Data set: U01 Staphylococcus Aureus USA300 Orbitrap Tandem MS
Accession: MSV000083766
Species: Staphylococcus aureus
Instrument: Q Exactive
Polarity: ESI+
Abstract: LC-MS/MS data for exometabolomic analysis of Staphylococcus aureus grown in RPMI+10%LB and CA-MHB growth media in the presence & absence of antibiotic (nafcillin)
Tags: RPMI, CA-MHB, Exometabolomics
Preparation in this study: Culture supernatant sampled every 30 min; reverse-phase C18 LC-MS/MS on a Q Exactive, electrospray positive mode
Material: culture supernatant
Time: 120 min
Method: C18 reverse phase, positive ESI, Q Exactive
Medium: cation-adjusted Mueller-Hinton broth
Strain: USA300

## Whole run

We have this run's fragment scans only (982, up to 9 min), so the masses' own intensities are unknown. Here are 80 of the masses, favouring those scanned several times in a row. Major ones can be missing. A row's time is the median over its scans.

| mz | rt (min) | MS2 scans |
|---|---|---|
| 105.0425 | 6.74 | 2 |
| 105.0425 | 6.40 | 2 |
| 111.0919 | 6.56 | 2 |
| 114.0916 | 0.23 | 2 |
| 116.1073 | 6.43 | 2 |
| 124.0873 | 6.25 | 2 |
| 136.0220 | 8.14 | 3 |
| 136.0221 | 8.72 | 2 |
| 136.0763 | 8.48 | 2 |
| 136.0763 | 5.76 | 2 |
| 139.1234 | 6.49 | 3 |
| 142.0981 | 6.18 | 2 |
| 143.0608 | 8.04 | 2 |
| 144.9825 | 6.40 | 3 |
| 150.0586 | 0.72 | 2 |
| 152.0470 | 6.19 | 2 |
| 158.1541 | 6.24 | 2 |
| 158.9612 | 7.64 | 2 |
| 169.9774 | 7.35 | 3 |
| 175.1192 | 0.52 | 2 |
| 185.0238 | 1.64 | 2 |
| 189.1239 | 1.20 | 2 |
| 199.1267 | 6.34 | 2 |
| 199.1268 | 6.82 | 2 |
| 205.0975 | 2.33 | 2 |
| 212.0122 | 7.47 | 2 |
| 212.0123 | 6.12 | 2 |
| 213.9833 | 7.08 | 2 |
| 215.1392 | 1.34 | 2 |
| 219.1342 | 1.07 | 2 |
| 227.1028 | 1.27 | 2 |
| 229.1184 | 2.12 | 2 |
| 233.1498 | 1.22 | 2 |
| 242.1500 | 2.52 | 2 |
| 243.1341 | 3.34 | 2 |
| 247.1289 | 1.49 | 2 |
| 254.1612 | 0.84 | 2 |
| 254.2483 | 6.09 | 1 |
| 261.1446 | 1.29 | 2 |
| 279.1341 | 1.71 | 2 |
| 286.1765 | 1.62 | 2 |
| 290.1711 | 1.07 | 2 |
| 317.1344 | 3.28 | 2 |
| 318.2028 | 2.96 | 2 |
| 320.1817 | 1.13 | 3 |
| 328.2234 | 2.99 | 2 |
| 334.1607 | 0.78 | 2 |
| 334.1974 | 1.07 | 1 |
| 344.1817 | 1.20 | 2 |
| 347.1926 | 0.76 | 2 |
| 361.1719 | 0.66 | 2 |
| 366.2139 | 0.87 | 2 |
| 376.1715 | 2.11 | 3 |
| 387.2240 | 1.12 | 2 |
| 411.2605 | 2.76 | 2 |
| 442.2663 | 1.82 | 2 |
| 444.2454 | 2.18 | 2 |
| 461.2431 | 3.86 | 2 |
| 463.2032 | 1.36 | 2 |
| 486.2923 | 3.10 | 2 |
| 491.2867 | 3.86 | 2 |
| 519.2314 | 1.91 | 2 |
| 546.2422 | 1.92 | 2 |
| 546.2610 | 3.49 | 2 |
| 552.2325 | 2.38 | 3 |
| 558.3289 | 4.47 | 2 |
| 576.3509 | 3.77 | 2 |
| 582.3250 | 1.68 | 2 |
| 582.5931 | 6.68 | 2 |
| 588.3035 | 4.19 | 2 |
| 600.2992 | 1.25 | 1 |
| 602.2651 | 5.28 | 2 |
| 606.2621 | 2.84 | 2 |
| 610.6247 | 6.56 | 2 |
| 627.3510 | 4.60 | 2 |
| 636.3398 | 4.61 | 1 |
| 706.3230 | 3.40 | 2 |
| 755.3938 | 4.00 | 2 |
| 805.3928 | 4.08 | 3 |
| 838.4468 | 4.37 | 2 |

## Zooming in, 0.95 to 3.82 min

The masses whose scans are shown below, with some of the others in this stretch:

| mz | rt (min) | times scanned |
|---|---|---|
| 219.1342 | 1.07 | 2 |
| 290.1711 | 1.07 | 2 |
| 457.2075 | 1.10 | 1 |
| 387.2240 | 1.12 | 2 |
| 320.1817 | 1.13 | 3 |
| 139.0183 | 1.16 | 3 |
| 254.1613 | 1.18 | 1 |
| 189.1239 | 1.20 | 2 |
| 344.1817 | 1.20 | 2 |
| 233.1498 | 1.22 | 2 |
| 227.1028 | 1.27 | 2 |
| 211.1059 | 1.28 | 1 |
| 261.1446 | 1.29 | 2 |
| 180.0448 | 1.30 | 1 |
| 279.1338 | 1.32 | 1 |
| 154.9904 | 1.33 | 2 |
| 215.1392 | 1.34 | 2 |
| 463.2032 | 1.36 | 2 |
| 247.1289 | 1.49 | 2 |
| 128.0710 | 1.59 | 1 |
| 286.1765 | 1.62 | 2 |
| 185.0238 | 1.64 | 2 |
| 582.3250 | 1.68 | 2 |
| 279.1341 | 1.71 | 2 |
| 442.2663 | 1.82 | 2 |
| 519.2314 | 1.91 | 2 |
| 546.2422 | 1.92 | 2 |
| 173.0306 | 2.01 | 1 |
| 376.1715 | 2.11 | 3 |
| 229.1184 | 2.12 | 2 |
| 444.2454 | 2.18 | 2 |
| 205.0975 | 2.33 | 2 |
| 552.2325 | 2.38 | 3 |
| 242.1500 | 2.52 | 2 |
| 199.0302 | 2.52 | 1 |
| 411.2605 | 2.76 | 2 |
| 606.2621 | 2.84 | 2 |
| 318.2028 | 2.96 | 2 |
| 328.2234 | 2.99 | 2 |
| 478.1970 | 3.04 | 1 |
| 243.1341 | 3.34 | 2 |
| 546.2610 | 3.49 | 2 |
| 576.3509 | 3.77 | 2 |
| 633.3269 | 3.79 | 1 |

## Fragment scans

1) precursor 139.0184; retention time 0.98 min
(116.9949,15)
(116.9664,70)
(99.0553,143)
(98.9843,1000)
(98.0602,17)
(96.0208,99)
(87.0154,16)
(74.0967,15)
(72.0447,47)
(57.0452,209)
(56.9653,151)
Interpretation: By mass alone: 57.0452 C2H5N2+.

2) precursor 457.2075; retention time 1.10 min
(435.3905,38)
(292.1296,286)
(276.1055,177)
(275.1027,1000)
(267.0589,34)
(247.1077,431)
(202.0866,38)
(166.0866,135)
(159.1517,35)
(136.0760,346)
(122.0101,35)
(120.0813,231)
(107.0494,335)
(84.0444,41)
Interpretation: [M+H]+ of C23H28N4O6; a weak lead is Gln-Tyr-Phe, NC(=O)CCC(N)C(=O)NC(Cc1ccc(O)cc1)C(=O)NC(Cc1ccccc1)C(=O)O or something close to it. (p = 0.50).
Peaks:
m/z 84.0444 C4H6NO+
m/z 107.0494 C7H7O+
m/z 120.0813 C8H10N+
m/z 136.0760 C8H10NO+
m/z 166.0866 C9H12NO2+
m/z 247.1077 C13H15N2O3+
m/z 275.1027 C14H15N2O4+
m/z 292.1296 C14H18N3O4+

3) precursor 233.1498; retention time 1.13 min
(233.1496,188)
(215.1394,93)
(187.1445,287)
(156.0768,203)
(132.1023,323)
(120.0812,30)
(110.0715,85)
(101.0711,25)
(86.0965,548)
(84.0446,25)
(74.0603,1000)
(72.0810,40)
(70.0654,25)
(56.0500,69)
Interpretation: C10H21N2O4+; most likely C10H20N2O4 as [M+H]+. No structure assigned. (p = 0.97). Class: Carboxylic acids and derivatives.
Peaks:
m/z 56.0500 C3H6N+
m/z 72.0810 C4H10N+
m/z 74.0603 C3H8NO+
m/z 86.0965 C5H12N+
m/z 132.1023 C6H14NO2+
m/z 187.1445 C9H19N2O2+ (CH2O2 lost)
m/z 215.1394 C10H19N2O3+ (H2O lost)
m/z 233.1496 precursor

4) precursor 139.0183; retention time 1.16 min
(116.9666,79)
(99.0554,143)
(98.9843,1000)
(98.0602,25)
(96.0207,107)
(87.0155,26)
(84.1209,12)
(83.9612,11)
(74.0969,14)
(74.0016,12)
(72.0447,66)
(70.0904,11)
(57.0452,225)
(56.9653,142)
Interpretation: By mass alone: 57.0452 C2H5N2+.

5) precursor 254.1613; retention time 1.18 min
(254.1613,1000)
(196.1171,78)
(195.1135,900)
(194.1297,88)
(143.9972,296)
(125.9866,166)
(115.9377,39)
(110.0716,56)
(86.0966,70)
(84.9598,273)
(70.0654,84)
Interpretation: Tentative composition C11H20N5O2+. (p = 0.55).
Peaks:
m/z 70.0654 C4H8N+
m/z 86.0966 C5H12N+
m/z 110.0716 C5H8N3+
m/z 194.1297 C10H16N3O+ (CH4N2O lost)
m/z 195.1135 C10H15N2O2+ (CH5N3 lost)
m/z 254.1613 precursor
Candidates for C11H19N5O2 [M+H]+, with the chance of each:
Verpacamide A, NC(N)=NCCCC1NC(=O)C2CCCN2C1=O (41%)
other (59%)

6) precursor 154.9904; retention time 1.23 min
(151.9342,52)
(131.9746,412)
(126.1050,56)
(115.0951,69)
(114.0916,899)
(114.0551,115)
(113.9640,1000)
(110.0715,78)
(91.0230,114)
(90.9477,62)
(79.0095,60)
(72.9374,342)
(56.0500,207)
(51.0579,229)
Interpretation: Likely iron adduct ion: FeC4H7N2O+. (p = 0.92)

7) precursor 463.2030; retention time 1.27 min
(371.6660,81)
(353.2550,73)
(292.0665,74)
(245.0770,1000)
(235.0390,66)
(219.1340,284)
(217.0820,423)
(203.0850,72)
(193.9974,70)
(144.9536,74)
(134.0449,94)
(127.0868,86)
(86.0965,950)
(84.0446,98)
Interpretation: C18H31N4O10+; most likely C18H30N4O10 as [M+H]+. No structure assigned. This scan alone may not settle the call. (p = 0.85).
Peaks:
m/z 84.0446 C4H6NO+
m/z 86.0965 C5H12N+
m/z 127.0868 C6H11N2O+
m/z 134.0449 C4H8NO4+
m/z 203.0850 C16H11+
m/z 217.0820 C8H13N2O5+
m/z 219.1340 C9H19N2O4+
m/z 245.0770 C9H13N2O6+
m/z 292.0665 C10H14NO9+

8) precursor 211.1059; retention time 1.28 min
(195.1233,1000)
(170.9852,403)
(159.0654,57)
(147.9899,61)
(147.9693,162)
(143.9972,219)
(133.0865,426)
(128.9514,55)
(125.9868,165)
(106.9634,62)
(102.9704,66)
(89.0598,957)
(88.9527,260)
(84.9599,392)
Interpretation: The ion is C8H16N2NaO3+. Another ion of the same compound would help confirm this. Some main peaks are unassigned, so the spectrum may be mixed.

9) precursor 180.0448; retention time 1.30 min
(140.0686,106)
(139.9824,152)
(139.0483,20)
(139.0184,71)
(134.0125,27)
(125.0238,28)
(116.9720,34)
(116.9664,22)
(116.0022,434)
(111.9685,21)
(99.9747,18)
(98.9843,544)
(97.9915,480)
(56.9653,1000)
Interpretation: Likely calcium adduct ion: CaC6H10N3O+. (p = 0.73)

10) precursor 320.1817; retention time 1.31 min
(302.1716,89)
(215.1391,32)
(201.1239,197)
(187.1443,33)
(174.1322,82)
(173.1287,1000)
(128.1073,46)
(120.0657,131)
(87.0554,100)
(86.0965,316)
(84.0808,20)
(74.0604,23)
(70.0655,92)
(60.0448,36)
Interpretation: C13H26N3O6+; most likely C13H25N3O6 as [M+H]+. No structure assigned. (p = 0.98). Class: Polypeptides.
Peaks:
m/z 70.0655 C4H8N+
m/z 86.0965 C5H12N+
m/z 87.0554 C3H7N2O+
m/z 120.0657 C4H10NO3+
m/z 128.1073 C7H14NO+
m/z 173.1287 C8H17N2O2+
m/z 201.1239 C9H17N2O3+
m/z 302.1716 C13H24N3O5+ (H2O lost)

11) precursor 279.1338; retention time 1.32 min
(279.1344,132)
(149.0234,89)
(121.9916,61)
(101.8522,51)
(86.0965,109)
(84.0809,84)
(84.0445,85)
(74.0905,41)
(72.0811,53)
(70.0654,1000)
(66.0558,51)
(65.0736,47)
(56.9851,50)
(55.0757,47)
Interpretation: Tentative composition C14H19N2O4+. (p = 0.82).
Peaks:
m/z 70.0654 C4H8N+
m/z 72.0811 C4H10N+
m/z 84.0445 C4H6NO+
m/z 84.0809 C5H10N+
m/z 86.0965 C5H12N+
m/z 149.0234 C8H5O3+
m/z 279.1344 precursor
Candidates for C14H18N2O4 [M+H]+, with the chance of each:
prolyltyrosine, O=C(O)C(Cc1ccc(O)cc1)NC(=O)C1CCCN1 (44%)
other (56%)

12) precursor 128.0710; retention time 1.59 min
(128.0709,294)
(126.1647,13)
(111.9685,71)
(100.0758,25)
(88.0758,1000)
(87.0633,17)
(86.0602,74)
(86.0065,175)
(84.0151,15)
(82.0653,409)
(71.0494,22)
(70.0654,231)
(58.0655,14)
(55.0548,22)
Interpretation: C6H10NO2+; most likely C6H9NO2 as [M+H]+. No structure assigned. (p = 0.80). Class: Carboxylic acids and derivatives.
Peaks:
m/z 70.0654 C4H8N+ (C2H2O2 lost)
m/z 82.0653 C5H8N+ (CH2O2 lost)
m/z 86.0602 C4H8NO+ (C2H2O lost)
m/z 128.0709 precursor
Candidates for C6H9NO2 [M+H]+, with the chance of each:
2,3,4,5-tetrahydropyridine-2-carboxylic acid, O=C(O)C1CCCC=N1 (10%)
4-methyl-2,3-dihydro-1H-pyrrole-2-carboxylic acid, CC1=CNC(C(=O)O)C1 (6%)
other (84%)

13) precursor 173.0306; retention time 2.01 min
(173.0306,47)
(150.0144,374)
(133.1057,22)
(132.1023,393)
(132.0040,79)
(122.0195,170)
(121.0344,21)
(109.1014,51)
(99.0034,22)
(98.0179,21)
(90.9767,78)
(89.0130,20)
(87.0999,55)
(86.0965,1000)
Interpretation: Not annotated.

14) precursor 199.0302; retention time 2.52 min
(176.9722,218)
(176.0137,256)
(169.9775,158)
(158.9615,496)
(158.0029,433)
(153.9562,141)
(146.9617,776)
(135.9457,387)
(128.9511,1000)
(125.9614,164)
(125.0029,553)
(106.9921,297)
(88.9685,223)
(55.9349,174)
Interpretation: Reads as inorganic or metal-containing ion. (p = 0.80)

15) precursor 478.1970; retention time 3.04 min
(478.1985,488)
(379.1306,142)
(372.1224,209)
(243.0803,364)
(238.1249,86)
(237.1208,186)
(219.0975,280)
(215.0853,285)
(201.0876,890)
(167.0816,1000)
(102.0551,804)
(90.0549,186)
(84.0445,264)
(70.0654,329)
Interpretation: Tentative composition C18H32N5O8S+. Another ion of the same compound would help confirm this. (p = 0.87).
Peaks:
m/z 70.0654 C4H8N+
m/z 84.0445 C4H6NO+
m/z 90.0549 C3H8NO2+
m/z 102.0551 C4H8NO2+
m/z 167.0816 C8H11N2O2+
m/z 201.0876 C8H13N2O4+
m/z 219.0975 C8H15N2O5+
m/z 372.1224 C15H22N3O6S+
m/z 478.1985 precursor

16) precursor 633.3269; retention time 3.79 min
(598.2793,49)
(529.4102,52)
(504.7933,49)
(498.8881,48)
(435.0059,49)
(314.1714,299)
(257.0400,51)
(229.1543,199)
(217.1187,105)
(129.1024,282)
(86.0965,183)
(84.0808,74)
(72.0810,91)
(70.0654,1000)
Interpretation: By mass alone: 129.1024 C6H13N2O+, 86.0965 C5H12N+, 84.0808 C5H10N+, 72.0810 C4H10N+, 70.0654 C4H8N+. Often a marker: 86.0965 (leucine or isoleucine immonium), 70.0654 (proline immonium); isomers are possible.

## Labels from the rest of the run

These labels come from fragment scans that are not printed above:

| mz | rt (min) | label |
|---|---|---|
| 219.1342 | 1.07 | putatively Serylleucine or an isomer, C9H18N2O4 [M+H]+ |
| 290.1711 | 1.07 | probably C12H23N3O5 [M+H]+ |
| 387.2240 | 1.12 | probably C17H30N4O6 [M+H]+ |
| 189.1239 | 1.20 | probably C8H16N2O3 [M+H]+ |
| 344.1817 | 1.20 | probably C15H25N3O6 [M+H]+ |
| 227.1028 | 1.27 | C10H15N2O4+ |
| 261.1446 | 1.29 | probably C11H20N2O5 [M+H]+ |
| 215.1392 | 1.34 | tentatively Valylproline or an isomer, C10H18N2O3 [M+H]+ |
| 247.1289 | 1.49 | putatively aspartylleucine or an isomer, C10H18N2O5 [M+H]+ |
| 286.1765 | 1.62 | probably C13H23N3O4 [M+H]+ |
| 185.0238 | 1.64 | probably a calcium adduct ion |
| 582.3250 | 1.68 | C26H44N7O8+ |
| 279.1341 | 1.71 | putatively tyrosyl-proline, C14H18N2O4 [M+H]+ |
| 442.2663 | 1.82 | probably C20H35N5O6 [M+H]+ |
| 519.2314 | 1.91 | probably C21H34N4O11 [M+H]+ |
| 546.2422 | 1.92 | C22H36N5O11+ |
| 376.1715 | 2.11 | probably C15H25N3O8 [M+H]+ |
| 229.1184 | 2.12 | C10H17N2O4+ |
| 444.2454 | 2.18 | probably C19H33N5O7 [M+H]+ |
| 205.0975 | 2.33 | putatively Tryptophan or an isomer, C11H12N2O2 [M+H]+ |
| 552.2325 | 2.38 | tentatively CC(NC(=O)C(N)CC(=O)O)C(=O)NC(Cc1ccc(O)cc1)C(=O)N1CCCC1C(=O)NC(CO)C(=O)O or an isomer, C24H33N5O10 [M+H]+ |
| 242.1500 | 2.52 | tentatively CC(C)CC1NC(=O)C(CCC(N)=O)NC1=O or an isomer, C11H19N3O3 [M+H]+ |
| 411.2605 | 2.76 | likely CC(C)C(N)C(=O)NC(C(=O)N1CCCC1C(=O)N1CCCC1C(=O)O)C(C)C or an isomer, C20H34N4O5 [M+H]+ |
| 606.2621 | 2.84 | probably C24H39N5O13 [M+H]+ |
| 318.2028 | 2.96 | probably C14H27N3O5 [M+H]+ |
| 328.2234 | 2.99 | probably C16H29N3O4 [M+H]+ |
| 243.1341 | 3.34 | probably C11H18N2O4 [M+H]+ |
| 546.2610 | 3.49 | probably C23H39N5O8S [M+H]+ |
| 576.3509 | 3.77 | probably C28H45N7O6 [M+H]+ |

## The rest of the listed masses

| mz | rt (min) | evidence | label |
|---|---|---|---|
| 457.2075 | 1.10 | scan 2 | tentatively Gln-Tyr-Phe or an isomer, C23H28N4O6 [M+H]+ |
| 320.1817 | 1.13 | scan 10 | probably C13H25N3O6 [M+H]+ |
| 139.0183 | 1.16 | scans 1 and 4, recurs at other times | not assigned (perhaps background, or a peak's tail) |
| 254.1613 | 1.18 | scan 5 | tentatively C11H20N5O2+ |
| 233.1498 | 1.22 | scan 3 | probably C10H20N2O4 [M+H]+ |
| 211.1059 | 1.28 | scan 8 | probably C8H16N2NaO3+ (the spectrum may be mixed) |
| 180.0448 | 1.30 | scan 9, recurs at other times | probably a calcium adduct ion (perhaps background, or a peak's tail) |
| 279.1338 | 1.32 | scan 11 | tentatively C14H19N2O4+ |
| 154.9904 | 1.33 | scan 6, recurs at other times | probably an iron adduct ion (perhaps background, or a peak's tail) |
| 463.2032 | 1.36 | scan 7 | probably C18H30N4O10 [M+H]+ |
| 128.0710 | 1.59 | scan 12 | probably C6H9NO2 [M+H]+ |
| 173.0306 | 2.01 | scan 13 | not assigned |
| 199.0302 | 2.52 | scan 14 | probably an inorganic or metal-containing ion |
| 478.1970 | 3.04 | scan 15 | tentatively C18H32N5O8S+ |
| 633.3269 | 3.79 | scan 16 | not assigned |